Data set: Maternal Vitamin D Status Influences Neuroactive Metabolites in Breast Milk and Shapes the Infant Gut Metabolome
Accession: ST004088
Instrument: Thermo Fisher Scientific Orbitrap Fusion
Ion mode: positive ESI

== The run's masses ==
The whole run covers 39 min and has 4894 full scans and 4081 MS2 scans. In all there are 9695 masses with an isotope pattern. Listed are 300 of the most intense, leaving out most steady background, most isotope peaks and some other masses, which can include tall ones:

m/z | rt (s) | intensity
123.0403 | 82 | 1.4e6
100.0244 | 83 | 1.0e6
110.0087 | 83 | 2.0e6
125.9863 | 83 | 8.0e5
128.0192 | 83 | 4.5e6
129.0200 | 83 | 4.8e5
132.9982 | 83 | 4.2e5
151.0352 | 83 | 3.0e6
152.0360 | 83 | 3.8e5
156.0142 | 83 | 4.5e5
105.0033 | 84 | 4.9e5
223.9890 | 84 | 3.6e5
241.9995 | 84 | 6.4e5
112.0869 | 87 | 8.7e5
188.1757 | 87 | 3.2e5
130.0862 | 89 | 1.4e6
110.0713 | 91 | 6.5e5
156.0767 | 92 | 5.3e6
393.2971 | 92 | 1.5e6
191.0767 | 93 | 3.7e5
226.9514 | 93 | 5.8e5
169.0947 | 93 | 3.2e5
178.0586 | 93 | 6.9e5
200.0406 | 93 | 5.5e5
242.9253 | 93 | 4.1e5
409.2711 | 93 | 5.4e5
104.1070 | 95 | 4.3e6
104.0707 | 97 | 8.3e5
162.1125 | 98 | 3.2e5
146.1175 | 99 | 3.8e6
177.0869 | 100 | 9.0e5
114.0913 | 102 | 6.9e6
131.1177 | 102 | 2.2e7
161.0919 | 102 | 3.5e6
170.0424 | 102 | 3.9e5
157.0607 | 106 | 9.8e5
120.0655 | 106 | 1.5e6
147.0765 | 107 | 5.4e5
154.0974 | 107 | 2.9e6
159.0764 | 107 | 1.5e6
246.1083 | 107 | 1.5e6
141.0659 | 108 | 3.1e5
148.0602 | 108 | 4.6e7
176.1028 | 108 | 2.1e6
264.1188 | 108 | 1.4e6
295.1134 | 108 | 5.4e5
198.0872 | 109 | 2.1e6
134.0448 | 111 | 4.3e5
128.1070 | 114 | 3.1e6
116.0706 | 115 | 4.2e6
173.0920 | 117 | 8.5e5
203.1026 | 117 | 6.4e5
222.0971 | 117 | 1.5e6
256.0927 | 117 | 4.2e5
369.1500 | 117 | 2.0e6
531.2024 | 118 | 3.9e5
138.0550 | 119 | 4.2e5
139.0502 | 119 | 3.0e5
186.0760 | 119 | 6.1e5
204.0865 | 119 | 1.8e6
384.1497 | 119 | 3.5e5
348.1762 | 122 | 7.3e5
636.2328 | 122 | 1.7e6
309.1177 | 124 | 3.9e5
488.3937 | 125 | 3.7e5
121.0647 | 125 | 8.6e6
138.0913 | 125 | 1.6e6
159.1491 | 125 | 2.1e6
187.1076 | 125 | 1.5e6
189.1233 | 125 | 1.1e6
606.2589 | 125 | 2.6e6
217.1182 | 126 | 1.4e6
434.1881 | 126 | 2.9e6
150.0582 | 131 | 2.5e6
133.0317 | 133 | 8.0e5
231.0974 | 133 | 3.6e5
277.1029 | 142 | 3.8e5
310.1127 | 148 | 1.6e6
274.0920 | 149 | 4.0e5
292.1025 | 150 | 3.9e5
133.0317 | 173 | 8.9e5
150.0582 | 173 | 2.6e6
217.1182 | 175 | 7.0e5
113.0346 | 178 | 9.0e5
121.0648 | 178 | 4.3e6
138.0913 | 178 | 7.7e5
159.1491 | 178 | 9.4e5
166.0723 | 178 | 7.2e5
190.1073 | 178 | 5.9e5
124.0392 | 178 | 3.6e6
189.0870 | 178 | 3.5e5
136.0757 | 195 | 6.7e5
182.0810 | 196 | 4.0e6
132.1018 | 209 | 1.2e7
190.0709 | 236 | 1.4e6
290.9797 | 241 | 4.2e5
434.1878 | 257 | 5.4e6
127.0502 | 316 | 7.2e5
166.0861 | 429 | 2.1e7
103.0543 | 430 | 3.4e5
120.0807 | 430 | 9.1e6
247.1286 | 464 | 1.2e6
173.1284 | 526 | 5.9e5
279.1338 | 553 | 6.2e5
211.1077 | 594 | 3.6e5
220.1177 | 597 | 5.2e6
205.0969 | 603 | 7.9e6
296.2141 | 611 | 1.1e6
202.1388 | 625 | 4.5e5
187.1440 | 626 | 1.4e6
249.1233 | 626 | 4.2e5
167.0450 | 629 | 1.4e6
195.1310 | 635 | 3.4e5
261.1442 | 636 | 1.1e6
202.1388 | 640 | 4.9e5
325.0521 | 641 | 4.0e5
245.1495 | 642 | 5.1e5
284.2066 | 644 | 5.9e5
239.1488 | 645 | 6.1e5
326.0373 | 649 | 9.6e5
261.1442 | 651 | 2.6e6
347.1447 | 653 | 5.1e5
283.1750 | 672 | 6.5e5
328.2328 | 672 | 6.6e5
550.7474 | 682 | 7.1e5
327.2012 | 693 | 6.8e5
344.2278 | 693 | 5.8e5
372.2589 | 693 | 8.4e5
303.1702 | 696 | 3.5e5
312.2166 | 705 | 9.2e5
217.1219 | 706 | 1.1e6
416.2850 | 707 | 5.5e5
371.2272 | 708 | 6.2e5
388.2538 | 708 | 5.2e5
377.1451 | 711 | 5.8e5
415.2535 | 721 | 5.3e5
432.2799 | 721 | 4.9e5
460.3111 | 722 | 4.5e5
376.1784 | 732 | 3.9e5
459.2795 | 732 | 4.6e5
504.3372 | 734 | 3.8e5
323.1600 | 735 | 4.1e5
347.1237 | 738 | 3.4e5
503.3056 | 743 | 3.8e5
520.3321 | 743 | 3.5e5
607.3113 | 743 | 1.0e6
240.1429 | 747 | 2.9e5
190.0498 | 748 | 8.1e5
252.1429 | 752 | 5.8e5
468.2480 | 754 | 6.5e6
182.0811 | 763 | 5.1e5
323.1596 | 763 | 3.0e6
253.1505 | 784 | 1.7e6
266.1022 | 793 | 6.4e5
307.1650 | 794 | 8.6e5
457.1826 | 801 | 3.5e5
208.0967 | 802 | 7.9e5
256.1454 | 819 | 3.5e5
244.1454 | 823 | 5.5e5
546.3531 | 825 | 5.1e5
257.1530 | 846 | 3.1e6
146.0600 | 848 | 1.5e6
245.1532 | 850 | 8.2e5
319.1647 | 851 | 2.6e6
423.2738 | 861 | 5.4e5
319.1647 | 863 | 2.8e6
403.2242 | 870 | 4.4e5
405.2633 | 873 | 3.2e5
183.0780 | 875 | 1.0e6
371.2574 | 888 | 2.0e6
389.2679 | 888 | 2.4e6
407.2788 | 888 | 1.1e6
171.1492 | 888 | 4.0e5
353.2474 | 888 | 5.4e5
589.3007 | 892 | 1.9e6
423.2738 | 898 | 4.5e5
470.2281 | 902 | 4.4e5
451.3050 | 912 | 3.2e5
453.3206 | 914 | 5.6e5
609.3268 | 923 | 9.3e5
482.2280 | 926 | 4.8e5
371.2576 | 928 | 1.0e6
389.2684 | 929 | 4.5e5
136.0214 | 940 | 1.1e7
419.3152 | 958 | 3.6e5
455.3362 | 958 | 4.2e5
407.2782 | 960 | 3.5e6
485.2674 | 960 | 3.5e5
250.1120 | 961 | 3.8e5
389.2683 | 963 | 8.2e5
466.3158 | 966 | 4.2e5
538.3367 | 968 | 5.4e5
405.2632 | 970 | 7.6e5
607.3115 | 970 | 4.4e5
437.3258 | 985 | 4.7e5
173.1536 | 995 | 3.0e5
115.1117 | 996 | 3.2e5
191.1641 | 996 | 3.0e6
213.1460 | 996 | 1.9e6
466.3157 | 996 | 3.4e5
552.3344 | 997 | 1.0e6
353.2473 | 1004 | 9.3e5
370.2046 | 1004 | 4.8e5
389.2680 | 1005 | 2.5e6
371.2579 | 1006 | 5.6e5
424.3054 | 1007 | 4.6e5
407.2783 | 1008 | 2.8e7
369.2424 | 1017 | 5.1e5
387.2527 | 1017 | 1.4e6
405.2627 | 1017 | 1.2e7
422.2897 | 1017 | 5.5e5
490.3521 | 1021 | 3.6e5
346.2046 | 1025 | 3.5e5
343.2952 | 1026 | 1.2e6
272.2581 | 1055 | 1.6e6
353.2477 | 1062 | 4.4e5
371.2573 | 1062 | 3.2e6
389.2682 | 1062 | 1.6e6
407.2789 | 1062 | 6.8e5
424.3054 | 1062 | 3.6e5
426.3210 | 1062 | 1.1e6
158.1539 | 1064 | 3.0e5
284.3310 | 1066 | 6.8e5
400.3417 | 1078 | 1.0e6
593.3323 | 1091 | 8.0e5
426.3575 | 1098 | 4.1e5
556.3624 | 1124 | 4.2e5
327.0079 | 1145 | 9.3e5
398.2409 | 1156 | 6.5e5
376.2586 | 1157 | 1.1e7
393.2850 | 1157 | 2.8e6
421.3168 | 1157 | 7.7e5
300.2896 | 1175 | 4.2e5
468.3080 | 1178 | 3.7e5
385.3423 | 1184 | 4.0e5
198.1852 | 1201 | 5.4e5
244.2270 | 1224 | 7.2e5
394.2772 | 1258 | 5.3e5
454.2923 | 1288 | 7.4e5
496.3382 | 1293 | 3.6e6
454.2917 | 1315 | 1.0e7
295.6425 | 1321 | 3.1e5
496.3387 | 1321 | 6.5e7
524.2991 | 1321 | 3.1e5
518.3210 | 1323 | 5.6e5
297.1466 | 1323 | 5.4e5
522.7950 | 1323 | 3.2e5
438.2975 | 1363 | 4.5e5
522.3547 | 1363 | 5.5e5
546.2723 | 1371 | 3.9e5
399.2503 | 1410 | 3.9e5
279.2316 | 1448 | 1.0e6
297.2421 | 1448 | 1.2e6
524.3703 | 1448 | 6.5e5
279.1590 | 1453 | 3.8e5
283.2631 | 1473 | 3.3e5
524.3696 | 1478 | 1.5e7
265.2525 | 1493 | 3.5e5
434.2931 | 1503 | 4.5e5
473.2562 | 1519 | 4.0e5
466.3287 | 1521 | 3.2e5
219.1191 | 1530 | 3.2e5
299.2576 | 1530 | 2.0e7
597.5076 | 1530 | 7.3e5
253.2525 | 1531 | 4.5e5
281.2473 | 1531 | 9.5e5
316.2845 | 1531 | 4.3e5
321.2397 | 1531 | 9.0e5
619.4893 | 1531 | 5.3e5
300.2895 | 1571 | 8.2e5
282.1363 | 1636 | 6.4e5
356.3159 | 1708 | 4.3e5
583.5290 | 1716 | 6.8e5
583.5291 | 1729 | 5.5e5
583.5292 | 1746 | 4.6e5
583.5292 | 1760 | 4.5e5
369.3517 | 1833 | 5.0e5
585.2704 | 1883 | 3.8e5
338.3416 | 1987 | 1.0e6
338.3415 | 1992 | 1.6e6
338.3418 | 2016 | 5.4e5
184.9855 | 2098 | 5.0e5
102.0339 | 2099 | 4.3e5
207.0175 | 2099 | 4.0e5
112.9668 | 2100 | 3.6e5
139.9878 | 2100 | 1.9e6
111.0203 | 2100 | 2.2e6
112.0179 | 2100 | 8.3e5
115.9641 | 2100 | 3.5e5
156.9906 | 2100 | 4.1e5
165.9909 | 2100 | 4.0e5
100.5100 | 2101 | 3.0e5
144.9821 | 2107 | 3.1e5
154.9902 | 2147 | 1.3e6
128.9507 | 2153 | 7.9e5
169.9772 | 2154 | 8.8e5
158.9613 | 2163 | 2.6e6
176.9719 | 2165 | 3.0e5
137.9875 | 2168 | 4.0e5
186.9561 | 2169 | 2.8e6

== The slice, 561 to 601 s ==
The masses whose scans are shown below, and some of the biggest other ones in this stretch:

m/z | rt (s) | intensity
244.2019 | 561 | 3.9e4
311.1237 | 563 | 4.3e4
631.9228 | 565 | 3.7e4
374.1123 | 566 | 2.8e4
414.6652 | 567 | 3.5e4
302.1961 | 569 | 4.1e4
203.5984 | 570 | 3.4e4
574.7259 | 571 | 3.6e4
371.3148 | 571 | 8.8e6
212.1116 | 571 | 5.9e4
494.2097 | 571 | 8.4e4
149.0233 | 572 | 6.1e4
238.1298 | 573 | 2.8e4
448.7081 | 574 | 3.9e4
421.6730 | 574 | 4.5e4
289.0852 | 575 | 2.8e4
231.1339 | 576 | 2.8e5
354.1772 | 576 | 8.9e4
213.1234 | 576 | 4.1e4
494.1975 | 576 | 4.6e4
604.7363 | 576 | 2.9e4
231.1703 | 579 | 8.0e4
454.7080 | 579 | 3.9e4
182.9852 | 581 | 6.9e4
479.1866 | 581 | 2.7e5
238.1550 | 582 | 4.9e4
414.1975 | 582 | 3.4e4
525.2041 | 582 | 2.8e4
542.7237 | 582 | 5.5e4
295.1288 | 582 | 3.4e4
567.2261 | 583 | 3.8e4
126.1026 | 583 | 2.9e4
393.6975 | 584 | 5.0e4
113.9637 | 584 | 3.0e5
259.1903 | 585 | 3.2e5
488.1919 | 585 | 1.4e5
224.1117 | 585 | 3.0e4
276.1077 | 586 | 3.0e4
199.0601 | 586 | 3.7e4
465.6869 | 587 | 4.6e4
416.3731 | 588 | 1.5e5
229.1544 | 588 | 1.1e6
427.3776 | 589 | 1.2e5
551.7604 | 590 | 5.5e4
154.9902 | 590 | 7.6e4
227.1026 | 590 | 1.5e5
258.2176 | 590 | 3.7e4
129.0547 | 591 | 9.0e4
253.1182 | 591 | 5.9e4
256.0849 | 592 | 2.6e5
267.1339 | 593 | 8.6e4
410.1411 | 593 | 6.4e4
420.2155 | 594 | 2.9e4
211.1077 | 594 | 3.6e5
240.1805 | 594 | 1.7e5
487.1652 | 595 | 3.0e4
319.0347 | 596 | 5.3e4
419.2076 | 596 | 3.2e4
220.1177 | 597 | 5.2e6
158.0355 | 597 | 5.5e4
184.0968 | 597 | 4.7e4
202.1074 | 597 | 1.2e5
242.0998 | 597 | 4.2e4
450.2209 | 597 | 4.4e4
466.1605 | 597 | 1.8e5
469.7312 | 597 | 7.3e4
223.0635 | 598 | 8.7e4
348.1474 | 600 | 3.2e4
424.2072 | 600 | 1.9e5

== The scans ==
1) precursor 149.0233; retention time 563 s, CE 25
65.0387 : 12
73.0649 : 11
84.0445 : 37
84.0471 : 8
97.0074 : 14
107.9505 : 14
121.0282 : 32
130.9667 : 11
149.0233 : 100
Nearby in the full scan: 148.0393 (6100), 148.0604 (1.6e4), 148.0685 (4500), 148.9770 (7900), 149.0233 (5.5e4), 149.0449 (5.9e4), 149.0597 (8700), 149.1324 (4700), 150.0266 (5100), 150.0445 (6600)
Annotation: Ion formula probably C8H5O3+. The spectrum may be mixed.

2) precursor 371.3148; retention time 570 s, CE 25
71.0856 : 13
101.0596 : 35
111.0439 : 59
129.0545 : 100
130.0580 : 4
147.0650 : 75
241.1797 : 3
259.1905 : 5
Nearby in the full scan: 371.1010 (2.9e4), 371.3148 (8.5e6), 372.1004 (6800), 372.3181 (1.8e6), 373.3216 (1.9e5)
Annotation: Putatively Di(2-ethylhexyl) adipate (C22H42O4, [M+H]+): CCCCC(CC)COC(=O)CCCCC(=O)OCC(CC)CCCC. (Lipids and lipid-like molecules > Fatty Acyls).
Peak assignments:
  259.1905: C14H27O4+
  241.1797: C14H25O3+
  147.0650: C6H11O4+
  129.0545: C6H9O3+
  111.0439: C6H7O2+
  101.0596: C5H9O2+
  71.0856: C5H11+

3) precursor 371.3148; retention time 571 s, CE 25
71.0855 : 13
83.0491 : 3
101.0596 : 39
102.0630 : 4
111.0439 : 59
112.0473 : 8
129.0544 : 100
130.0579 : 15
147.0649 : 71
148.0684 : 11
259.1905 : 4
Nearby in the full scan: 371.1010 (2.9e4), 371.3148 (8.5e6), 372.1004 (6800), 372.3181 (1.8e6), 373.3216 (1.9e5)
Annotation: Putatively Di(2-ethylhexyl) adipate (C22H42O4, [M+H]+): CCCCC(CC)COC(=O)CCCCC(=O)OCC(CC)CCCC. Belongs to Lipids and lipid-like molecules > Fatty Acyls.
Peak assignments:
  259.1905: C14H27O4+
  147.0649: C6H11O4+
  129.0544: C6H9O3+
  111.0439: C6H7O2+
  101.0596: C5H9O2+
  83.0491: C5H7O+
  71.0855: C5H11+

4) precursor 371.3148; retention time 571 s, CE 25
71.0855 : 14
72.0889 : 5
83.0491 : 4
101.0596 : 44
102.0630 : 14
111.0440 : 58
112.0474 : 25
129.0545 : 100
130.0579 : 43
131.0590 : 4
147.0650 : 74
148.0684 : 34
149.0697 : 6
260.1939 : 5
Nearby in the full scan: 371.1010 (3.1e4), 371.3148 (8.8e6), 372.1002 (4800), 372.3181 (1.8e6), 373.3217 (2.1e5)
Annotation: Level 3: C22H42O4 | [M+H]+ | Di(2-ethylhexyl) adipate or isomer | O(CC(CC)CCCC)C(=O)CCCCC(=O)OCC(CC)CCCC. Compound class: Fatty Acyls.
Peak assignments:
  147.0650: C6H11O4+
  129.0545: C6H9O3+
  111.0440: C6H7O2+
  101.0596: C5H9O2+
  83.0491: C5H7O+
  71.0855: C5H11+

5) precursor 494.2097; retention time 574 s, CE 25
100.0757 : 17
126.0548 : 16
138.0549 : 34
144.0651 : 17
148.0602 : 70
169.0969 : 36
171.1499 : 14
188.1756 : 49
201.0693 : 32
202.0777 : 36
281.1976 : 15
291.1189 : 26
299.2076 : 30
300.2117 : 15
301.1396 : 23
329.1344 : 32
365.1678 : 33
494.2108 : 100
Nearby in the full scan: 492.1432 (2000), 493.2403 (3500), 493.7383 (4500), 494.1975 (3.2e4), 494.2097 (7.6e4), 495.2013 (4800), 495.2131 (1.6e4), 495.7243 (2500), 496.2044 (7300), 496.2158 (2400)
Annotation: Precursor loses C5H7NO3 to 365.1678. Small ions: 169.0969 C8H13N2O2+, 148.0602 C5H10NO4+, 144.0651 C6H10NO3+, 138.0549 C7H8NO2+, 126.0548 C6H8NO2+, 100.0757 C5H10NO+. No confident formula. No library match.

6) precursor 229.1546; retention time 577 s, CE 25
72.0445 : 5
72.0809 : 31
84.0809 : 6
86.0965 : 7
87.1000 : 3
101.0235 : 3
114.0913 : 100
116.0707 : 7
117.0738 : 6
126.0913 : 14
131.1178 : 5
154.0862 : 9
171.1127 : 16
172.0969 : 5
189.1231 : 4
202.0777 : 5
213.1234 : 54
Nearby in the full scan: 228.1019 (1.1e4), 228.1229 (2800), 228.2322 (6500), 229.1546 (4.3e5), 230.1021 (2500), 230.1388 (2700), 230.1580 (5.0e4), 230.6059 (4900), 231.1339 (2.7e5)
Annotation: Ion C11H21N2O3+, likely [M+H]+ of C11H20N2O3; structure open. (p = 0.91).
Peak assignments:
  213.1234: C10H17N2O3+ loss of CH4
  189.1231: C8H17N2O3+ loss of C3H4
  172.0969: C8H14NO3+ loss of C3H7N
  171.1127: C8H15N2O2+ loss of C3H6O
  154.0862: C8H12NO2+ loss of C3H9NO
  131.1178: C6H15N2O+ loss of C5H6O2
  126.0913: C7H12NO+
  116.0707: C5H10NO2+
  114.0913: C6H12NO+
  86.0965: C5H12N+
  84.0809: C5H10N+
  72.0809: C4H10N+
  72.0445: C3H6NO+
Chance of each structure for C11H20N2O3 [M+H]+:
  0.21 CC(=O)CCC(=O)NCCCCNC(C)=O (in silico)
  0.79 something else

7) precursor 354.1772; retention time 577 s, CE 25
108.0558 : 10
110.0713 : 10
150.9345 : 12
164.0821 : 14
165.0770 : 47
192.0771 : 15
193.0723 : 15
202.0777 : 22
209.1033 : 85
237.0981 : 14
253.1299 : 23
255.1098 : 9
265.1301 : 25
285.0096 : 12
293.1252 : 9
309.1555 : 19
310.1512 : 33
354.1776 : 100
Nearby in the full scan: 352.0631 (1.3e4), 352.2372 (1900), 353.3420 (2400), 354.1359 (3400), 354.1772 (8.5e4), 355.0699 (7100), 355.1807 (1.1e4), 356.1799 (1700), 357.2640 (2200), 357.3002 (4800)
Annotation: Precursor loses CH3NO to 309.1555. Tentative formulas, best first: C15H24N5O5+ 0.60. Top candidate: [M+H]+ of C15H23N5O5. Under C15H24N5O5+: peaks explained: 310.1512 C13H20N5O4+, 309.1555 C14H21N4O4+, 293.1252 C13H17N4O4+, 265.1301 C12H17N4O3+, 253.1299 C11H17N4O3+, 237.0981 C10H13N4O3+, 209.1033 C9H13N4O2+, 193.0723 C8H9N4O2+, 192.0771 C9H10N3O2+, 165.0770 C7H9N4O+, 164.0821 C8H10N3O+, 110.0713 C5H8N3+, 108.0558 C5H6N3+. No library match.

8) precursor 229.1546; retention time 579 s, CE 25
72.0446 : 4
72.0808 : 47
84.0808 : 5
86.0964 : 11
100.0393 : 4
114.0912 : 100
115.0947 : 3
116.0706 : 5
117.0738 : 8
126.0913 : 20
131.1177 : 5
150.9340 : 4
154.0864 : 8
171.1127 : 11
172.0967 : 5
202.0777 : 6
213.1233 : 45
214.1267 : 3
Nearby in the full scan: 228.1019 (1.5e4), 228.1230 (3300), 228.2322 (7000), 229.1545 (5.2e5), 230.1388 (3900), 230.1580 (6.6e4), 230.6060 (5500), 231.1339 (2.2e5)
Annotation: Ion C11H21N2O3+, likely [M+H]+ of C11H20N2O3; structure open. (p = 0.91).
Peak assignments:
  213.1233: C10H17N2O3+ loss of CH4
  172.0967: C8H14NO3+ loss of C3H7N
  171.1127: C8H15N2O2+ loss of C3H6O
  154.0864: C8H12NO2+ loss of C3H9NO
  131.1177: C6H15N2O+ loss of C5H6O2
  126.0913: C7H12NO+
  116.0706: C5H10NO2+
  114.0912: C6H12NO+
  86.0964: C5H12N+
  84.0808: C5H10N+
  72.0808: C4H10N+
  72.0446: C3H6NO+
Chance of each structure for C11H20N2O3 [M+H]+:
  0.21 CC(=O)CCC(=O)NCCCCNC(C)=O (in silico)
  0.79 something else

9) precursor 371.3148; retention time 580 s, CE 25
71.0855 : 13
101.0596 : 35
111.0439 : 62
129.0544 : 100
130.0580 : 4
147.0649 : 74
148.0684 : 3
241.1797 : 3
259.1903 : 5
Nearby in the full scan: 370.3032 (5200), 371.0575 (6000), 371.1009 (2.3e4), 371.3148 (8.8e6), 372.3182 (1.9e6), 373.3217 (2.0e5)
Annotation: Level 2: Di(2-ethylhexyl) adipate | C22H42O4 | [M+H]+ | CCCCC(CC)COC(=O)CCCCC(=O)OCC(CC)CCCC. (Fatty Acyls).
Peak assignments:
  259.1903: C14H27O4+
  241.1797: C14H25O3+
  147.0649: C6H11O4+
  129.0544: C6H9O3+
  111.0439: C6H7O2+
  101.0596: C5H9O2+
  71.0855: C5H11+

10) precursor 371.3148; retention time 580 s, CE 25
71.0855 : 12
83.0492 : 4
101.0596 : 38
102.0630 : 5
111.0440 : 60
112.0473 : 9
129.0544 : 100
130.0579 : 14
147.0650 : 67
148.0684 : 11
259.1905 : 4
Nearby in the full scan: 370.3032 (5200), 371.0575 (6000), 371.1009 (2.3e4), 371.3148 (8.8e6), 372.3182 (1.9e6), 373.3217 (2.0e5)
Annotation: Putatively Di(2-ethylhexyl) adipate (C22H42O4, [M+H]+): CCCCC(CC)COC(=O)CCCCC(=O)OCC(CC)CCCC A positional isomer or stereoisomer could give the same spectrum. Belongs to Lipids and lipid-like molecules / Fatty Acyls.
Peak assignments:
  259.1905: C14H27O4+
  147.0650: C6H11O4+
  129.0544: C6H9O3+
  111.0440: C6H7O2+
  101.0596: C5H9O2+
  83.0492: C5H7O+
  71.0855: C5H11+

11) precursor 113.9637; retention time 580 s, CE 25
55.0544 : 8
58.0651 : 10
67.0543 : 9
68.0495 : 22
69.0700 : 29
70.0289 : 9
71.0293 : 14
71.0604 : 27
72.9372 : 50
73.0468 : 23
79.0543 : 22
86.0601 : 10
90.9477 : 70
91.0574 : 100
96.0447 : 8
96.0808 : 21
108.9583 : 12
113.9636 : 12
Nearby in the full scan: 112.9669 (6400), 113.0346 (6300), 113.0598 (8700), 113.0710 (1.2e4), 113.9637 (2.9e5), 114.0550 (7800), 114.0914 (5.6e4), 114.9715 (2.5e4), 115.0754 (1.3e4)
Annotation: No confident formula. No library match.

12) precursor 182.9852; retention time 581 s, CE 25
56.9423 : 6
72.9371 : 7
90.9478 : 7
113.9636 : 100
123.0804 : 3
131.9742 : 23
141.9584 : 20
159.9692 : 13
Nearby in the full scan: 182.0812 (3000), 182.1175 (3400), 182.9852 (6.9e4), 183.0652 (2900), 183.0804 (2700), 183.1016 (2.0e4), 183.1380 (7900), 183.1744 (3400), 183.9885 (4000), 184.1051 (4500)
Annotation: Likely inorganic or metal-containing ion. (p = 0.80)

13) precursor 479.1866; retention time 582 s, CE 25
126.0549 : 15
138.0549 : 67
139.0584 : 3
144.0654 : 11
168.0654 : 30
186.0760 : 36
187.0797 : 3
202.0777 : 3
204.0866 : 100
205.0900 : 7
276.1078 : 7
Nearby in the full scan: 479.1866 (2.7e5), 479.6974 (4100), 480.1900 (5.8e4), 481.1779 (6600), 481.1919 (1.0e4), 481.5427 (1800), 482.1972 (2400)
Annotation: [M+H-H2O]+ of C19H32N2O13; probably (NAG)(NAM)-None, CC(=O)NC1C(OC2C(CO)OC(O)C(NC(C)=O)C2OC(C)C(=O)O)OC(CO)C(O)C1O or a near isomer. (p = 0.81). Class: Organooxygen compounds.
Peak assignments:
  276.1078: C11H18NO7+
  204.0866: C8H14NO5+
  186.0760: C8H12NO4+
  168.0654: C8H10NO3+
  144.0654: C6H10NO3+
  138.0549: C7H8NO2+
  126.0549: C6H8NO2+
Chance of each structure:
  0.48 (NAG)(NAM)-None, CC(=O)NC1C(OC2C(CO)OC(O)C(NC(C)=O)C2OC(C)C(=O)O)OC(CO)C(O)C1O as [M+H-H2O]+
  0.07 (NAG)(anNAM)-None, CC(=O)NC1C(OC2C3COC(O3)C(NC(C)=O)C2OC(C)C(=O)O)OC(CO)C(O)C1O as [M+H]+
  0.07 beta-MurNAc-(1->4)-GlcpNAc, CC(=O)NC1C(O)OC(CO)C(OC2OC(CO)C(O)C(OC(C)C(=O)O)C2NC(C)=O)C1O as [M+H-H2O]+
  0.03 CC(=O)NC1C(OC(=O)C(C)OC2C(O)C(CO)OC(O)C2NC(C)=O)OC(CO)C(O)C1O as [M+H-H2O]+
  0.35 something else

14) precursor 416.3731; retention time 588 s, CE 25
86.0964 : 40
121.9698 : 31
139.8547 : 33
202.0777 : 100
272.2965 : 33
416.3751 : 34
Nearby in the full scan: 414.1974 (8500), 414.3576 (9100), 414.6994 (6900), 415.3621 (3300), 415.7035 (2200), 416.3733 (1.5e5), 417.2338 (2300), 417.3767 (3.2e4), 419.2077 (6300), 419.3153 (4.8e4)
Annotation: Ion formula probably C24H50NO4+.

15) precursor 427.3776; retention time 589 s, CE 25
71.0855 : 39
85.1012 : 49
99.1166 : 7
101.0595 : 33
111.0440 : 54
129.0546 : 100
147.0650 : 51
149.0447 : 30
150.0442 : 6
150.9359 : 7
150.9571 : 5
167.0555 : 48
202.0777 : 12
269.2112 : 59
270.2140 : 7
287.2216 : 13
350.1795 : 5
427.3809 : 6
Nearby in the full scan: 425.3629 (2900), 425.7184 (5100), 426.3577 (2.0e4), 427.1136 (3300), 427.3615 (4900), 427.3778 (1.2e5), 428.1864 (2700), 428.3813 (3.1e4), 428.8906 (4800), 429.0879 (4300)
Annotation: Ion C26H51O4+, likely [M+H]+ of C26H50O4; structure open. (p = 0.99). Class: Fatty Acyls.
Peak assignments:
  427.3809: C26H51O4+ precursor
  287.2216: C16H31O4+
  269.2112: C16H29O3+
  147.0650: C6H11O4+
  129.0546: C6H9O3+
  111.0440: C6H7O2+
  101.0595: C5H9O2+
  99.1166: C7H15+
  85.1012: C6H13+
  71.0855: C5H11+
Chance of each structure for C26H50O4 [M+H]+:
  0.21 bis(8-methylnonyl) hexanedioate, CC(C)CCCCCCCOC(=O)CCCCC(=O)OCCCCCCCC(C)C
  0.05 didecyl hexanedioate, CCCCCCCCCCOC(=O)CCCCC(=O)OCCCCCCCCCC
  0.04 CC(C)CCCC(C)CCOC(=O)CCCCC(=O)OCCC(C)CCCC(C)C (in silico)
  0.04 bis(5-methyl-2-propan-2-ylhexyl) hexanedioate, CC(C)CCC(COC(=O)CCCCC(=O)OCC(CCC(C)C)C(C)C)C(C)C
  0.04 bis(2-ethyloctyl) hexanedioate, CCCCCCC(CC)COC(=O)CCCCC(=O)OCC(CC)CCCCCC
  0.62 something else

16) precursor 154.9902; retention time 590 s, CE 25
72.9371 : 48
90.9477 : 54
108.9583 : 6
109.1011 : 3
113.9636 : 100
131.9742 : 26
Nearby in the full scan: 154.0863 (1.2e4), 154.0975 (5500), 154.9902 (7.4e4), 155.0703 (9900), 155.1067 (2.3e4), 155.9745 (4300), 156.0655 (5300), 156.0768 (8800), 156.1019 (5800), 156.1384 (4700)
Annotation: Likely inorganic or metal-containing ion. (p = 0.80)

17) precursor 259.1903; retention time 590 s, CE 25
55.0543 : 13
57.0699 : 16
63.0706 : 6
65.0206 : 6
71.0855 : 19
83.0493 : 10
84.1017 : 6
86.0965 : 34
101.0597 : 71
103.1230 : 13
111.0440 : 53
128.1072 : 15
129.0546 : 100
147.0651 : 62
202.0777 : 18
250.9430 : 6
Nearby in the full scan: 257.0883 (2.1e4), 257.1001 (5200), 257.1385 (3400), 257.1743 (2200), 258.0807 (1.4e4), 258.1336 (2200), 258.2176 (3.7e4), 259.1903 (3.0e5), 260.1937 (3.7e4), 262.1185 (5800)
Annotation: Small ions: 147.0651 C6H11O4+, 129.0546 C6H9O3+, 103.1230 C5H15N2+, 101.0597 C5H9O2+, 86.0965 C5H12N+, 83.0493 C5H7O+, 71.0855 C5H11+, 57.0699 C4H9+, 55.0543 C4H7+. No confident formula. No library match.

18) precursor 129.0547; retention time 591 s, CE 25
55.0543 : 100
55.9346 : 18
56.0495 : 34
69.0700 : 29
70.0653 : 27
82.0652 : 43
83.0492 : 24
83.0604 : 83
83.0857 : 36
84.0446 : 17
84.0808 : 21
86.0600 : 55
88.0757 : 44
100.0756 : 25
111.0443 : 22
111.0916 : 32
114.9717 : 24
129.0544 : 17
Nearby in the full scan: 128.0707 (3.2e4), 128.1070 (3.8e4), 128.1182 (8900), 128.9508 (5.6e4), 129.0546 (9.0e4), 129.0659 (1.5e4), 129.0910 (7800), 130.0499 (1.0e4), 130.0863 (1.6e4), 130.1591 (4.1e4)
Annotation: Precursor loses C2H2O3 to 55.0543. Small ions: 111.0443 C6H7O2+, 84.0446 C4H6NO+, 83.0604 C4H7N2+, 83.0492 C5H7O+, 69.0700 C5H9+, 56.0495 C3H6N+, 55.0543 C4H7+. No confident formula. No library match. The spectrum may be mixed.

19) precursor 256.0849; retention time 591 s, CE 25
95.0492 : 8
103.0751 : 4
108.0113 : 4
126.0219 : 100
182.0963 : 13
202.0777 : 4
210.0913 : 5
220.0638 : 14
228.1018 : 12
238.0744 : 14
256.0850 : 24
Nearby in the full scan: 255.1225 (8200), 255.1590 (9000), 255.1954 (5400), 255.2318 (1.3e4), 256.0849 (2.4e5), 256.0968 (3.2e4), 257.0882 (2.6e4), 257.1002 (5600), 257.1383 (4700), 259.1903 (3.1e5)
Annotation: Likely CC(C)(CO)C(O)C(=O)NCCS(=O)(=O)O (C8H17NO6S, [M+H]+). (p = 0.72). Class: Fatty Acyls.
Peak assignments:
  256.0850: C8H18NO6S+ precursor
  238.0744: C8H16NO5S+ loss of H2O
  220.0638: C8H14NO4S+ loss of 2 H2O
  126.0219: C2H8NO3S+
  103.0751: C5H11O2+
  95.0492: C6H7O+
Chance of each structure for C8H17NO6S [M+H]+:
  0.72 CC(C)(CO)C(O)C(=O)NCCS(=O)(=O)O
  0.28 something else

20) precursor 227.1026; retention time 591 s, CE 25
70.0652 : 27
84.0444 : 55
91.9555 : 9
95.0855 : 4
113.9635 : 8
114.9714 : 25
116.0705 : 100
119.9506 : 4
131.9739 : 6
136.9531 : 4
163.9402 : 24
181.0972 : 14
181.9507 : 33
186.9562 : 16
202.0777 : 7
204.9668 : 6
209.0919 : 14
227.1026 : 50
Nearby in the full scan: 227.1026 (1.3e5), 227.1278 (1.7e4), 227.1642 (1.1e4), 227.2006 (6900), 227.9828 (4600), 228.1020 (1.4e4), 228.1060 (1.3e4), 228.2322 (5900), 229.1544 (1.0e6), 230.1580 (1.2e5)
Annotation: The ion is C10H15N2O4+. (p = 1.00). Class: Carboxylic acids and derivatives. May be an in-source fragment.
Peak assignments:
  227.1026: C10H15N2O4+ precursor
  209.0919: C10H13N2O3+ loss of H2O
  181.0972: C9H13N2O2+ loss of CH2O2
  116.0705: C5H10NO2+
  84.0444: C4H6NO+
  70.0652: C4H8N+

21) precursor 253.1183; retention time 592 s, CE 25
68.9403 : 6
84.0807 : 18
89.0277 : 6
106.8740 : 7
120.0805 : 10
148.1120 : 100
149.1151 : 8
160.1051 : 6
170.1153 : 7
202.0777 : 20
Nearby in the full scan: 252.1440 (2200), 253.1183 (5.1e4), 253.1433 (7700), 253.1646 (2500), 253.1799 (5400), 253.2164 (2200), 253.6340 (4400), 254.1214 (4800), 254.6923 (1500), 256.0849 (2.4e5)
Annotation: Small ions: 148.1120 C10H14N+, 120.0805 C8H10N+, 84.0807 C5H10N+. Tentative formulas, best first: C12H17N2O4+ 0.26. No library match.

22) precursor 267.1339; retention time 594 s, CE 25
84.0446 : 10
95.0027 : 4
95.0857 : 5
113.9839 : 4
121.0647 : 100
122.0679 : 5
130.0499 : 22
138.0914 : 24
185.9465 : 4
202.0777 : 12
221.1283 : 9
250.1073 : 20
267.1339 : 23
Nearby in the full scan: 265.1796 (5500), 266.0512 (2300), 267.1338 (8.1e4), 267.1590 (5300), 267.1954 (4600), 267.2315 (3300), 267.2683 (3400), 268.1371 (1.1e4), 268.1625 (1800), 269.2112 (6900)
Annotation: Likely gamma-glutamyltyramine, NC(CCC(=O)NCCc1ccc(O)cc1)C(=O)O (C13H18N2O4, [M+H]+). (p = 0.71). Class: Carboxylic acids and derivatives.
Peak assignments:
  267.1339: C13H19N2O4+ precursor
  250.1073: C13H16NO4+ loss of NH3
  221.1283: C12H17N2O2+ loss of CH2O2
  138.0914: C8H12NO+
  130.0499: C5H8NO3+
  121.0647: C8H9O+
  95.0857: C7H11+
  84.0446: C4H6NO+
Chance of each structure for C13H18N2O4 [M+H]+:
  0.71 gamma-glutamyltyramine, NC(CCC(=O)NCCc1ccc(O)cc1)C(=O)O
  0.03 NC(=O)CCC(NCCc1ccc(O)cc1)C(=O)O
  0.26 something else

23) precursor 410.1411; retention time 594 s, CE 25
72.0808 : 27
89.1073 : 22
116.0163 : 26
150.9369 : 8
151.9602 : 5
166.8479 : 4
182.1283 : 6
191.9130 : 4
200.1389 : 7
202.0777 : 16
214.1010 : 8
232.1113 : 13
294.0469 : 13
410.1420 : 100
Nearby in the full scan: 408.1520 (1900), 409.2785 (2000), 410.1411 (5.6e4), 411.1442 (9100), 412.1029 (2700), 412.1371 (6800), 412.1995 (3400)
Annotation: Small ions: 89.1073 C4H13N2+, 72.0808 C4H10N+. Tentative formulas, best first: C18H25ClN5O2S+ 0.18. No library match.

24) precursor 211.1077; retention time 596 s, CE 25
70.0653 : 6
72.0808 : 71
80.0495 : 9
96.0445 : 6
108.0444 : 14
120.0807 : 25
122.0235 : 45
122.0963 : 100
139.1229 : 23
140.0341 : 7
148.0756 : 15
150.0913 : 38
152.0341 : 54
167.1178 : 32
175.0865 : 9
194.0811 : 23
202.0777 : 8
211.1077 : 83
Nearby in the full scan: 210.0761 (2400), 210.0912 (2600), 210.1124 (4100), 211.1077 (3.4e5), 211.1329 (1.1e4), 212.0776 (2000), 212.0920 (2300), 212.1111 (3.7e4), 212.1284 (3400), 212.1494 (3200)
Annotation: Ion C10H15N2O3+, likely [M+H]+ of C10H14N2O3; structure open. (p = 0.91).
Peak assignments:
  211.1077: C10H15N2O3+ precursor
  194.0811: C10H12NO3+ loss of NH3
  175.0865: C10H11N2O+ loss of 2 H2O
  167.1178: C9H15N2O+ loss of CO2
  152.0341: C7H6NO3+ loss of C3H9N
  150.0913: C9H12NO+ loss of CH3NO2
  148.0756: C9H10NO+ loss of CH5NO2
  140.0341: C6H6NO3+ loss of C4H9N
  139.1229: C8H15N2+ loss of C2O3
  122.0963: C8H12N+ loss of C2H3NO3
  122.0235: C6H4NO2+ loss of C4H11NO
  120.0807: C8H10N+ loss of C2H5NO3
  108.0444: C6H6NO+
  96.0445: C5H6NO+
  80.0495: C5H6N+
  72.0808: C4H10N+
  70.0653: C4H8N+
Chance of each structure for C10H14N2O3 [M+H]+:
  0.12 NCCCCn1c(C=O)ccc1C(=O)O (in silico)
  0.88 something else

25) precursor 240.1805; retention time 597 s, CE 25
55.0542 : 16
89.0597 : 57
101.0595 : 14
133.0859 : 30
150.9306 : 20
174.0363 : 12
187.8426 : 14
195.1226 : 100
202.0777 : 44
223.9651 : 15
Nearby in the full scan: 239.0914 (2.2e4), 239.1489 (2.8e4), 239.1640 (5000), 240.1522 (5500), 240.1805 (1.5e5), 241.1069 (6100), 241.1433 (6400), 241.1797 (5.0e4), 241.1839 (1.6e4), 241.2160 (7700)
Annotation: Ion formula probably C10H26NO5+. This spectrum alone may not be enough to confirm it. (p = 0.82).
Peak assignments:
  195.1226: C8H19O5+ loss of C2H7N
  101.0595: C5H9O2+
  89.0597: C4H9O2+
  55.0542: C4H7+
Chance of each structure for C10H22O5 [M+NH4]+:
  0.36 3,6,9,12-Tetraoxatetradecan-1-ol, CCOCCOCCOCCOCCO
  0.64 something else

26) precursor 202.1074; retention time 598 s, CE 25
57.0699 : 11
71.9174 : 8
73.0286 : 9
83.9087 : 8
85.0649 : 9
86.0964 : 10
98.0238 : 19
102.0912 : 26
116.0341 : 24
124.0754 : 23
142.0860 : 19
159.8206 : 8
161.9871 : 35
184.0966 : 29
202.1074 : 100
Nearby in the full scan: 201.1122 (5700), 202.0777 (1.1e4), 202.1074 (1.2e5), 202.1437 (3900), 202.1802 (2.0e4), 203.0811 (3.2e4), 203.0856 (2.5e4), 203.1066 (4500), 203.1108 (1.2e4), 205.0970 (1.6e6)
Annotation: The ion is C9H16NO4+. (p = 0.99). Class: Organooxygen compounds.
Peak assignments:
  202.1074: C9H16NO4+ precursor
  184.0966: C9H14NO3+ loss of H2O
  142.0860: C7H12NO2+ loss of C2H4O2
  124.0754: C7H10NO+ loss of C2H6O3
  116.0341: C4H6NO3+ loss of C5H10O
  102.0912: C5H12NO+
  98.0238: C4H4NO2+
  86.0964: C5H12N+
  85.0649: C5H9O+
  73.0286: C3H5O2+
  57.0699: C4H9+

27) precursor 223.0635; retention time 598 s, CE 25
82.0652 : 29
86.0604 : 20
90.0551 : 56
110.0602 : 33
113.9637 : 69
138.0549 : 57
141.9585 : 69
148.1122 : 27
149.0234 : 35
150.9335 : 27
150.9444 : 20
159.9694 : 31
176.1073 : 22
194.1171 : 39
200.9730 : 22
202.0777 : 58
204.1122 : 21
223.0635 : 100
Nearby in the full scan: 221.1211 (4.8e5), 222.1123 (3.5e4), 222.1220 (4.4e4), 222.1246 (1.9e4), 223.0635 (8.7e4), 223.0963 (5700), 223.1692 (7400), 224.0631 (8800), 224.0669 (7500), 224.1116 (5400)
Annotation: Small ions: 110.0602 C6H8NO+, 82.0652 C5H8N+. No confident formula. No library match.

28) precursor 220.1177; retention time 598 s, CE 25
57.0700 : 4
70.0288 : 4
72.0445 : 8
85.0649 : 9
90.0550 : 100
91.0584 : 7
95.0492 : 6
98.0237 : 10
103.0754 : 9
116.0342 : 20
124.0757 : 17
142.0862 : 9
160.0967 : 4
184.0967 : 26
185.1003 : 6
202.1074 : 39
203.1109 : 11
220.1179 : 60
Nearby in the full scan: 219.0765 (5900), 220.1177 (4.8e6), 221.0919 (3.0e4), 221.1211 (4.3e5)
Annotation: C9H17NO5, seen as [M+H]+. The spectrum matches pantothenic acid, CC(C)(CO)C(O)C(=O)NCCC(=O)O (MSI level 2). Belongs to Organic oxygen compounds / Organooxygen compounds.
Peak assignments:
  220.1179: C9H18NO5+ precursor
  202.1074: C9H16NO4+ loss of H2O
  184.0967: C9H14NO3+ loss of 2 H2O
  160.0967: C7H14NO3+ loss of C2H4O2
  142.0862: C7H12NO2+ loss of C2H6O3
  124.0757: C7H10NO+
  116.0342: C4H6NO3+
  103.0754: C5H11O2+
  98.0237: C4H4NO2+
  95.0492: C6H7O+
  90.0550: C3H8NO2+
  85.0649: C5H9O+
  72.0445: C3H6NO+
  70.0288: C3H4NO+
  57.0700: C4H9+

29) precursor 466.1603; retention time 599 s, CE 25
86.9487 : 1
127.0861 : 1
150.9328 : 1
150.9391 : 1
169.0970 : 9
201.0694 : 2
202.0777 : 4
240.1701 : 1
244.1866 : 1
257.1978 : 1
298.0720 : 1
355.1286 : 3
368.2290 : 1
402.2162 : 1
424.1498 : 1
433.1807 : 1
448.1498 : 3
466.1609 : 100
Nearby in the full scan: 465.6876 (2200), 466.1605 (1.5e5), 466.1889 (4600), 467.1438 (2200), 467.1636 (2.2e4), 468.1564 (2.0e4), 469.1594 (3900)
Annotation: Precursor loses H2O to 448.1498, C2H2O to 424.1498. Small ions: 169.0970 C8H13N2O2+, 127.0861 C6H11N2O+. Tentative formulas, best first: C19H29N3NaO7S+ 0.13. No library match.

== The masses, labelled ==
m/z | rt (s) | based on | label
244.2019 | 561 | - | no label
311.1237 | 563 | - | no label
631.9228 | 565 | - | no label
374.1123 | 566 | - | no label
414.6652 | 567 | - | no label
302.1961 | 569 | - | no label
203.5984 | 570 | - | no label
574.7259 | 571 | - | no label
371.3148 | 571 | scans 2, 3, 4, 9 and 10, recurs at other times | putatively Di(2-ethylhexyl) adipate, C22H42O4 [M+H]+, usually a lab contaminant (perhaps background, or a peak's tail)
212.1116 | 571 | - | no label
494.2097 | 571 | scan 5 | no label
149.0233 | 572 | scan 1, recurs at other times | tentatively C8H5O3+ (the spectrum may be mixed) (perhaps background, or a peak's tail)
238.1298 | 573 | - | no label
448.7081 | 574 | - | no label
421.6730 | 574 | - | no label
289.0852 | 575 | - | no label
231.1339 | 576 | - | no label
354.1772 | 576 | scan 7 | no label
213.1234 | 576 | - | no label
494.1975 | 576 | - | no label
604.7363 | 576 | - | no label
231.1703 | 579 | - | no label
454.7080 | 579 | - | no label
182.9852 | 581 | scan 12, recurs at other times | probably an inorganic or metal-containing ion (perhaps background, or a peak's tail)
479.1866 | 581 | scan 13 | likely (NAG)(NAM)-None or an isomer, C19H32N2O13 [M+H-H2O]+
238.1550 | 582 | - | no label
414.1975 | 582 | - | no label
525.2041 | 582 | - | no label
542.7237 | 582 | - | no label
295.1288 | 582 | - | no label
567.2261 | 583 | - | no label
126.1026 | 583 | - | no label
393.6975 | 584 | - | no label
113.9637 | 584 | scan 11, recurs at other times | no label (perhaps background, or a peak's tail)
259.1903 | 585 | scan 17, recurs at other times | no label (perhaps background, or a peak's tail)
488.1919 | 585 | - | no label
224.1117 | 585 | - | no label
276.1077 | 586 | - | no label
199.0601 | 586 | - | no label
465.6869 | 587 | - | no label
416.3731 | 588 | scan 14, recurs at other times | tentatively C24H50NO4+ (perhaps background, or a peak's tail)
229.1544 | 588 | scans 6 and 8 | probably C11H20N2O3 [M+H]+
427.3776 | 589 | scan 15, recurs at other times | probably C26H50O4 [M+H]+ (perhaps background, or a peak's tail)
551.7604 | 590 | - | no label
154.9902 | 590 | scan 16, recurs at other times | probably an inorganic or metal-containing ion (perhaps background, or a peak's tail)
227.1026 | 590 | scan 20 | C10H15N2O4+
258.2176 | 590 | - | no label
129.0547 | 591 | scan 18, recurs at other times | no label (perhaps background, or a peak's tail)
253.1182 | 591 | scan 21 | no label
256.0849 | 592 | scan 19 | likely CC(C)(CO)C(O)C(=O)NCCS(=O)(=O)O, C8H17NO6S [M+H]+
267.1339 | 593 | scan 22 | likely gamma-glutamyltyramine, C13H18N2O4 [M+H]+
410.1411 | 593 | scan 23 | no label
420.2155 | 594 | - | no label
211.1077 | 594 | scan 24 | probably C10H14N2O3 [M+H]+
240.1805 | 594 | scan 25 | tentatively C10H26NO5+, in a PEG-type series, so probably a contaminant
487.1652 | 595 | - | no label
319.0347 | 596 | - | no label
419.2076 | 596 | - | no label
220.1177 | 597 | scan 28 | putatively pantothenic acid, C9H17NO5 [M+H]+
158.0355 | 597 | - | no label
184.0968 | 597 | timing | probably [M+H-2H2O]+ of the molecule that gives 220.1177 (putatively pantothenic acid)
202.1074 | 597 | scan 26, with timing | probably [M+H-H2O]+ of the molecule that gives 220.1177 (putatively pantothenic acid)
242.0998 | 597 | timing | probably [M+Na]+ of the molecule that gives 220.1177 (putatively pantothenic acid)
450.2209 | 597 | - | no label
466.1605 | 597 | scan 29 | no label
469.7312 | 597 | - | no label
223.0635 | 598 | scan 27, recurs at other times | no label (perhaps background, or a peak's tail)
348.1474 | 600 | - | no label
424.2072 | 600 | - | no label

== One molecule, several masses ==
- At 597 s, 4 masses probably come from one molecule, putatively pantothenic acid (C9H17NO5): 220.1177 [M+H]+, 242.0998 [M+Na]+, 202.1074 [M+H-H2O]+ and 184.0968 [M+H-2H2O]+.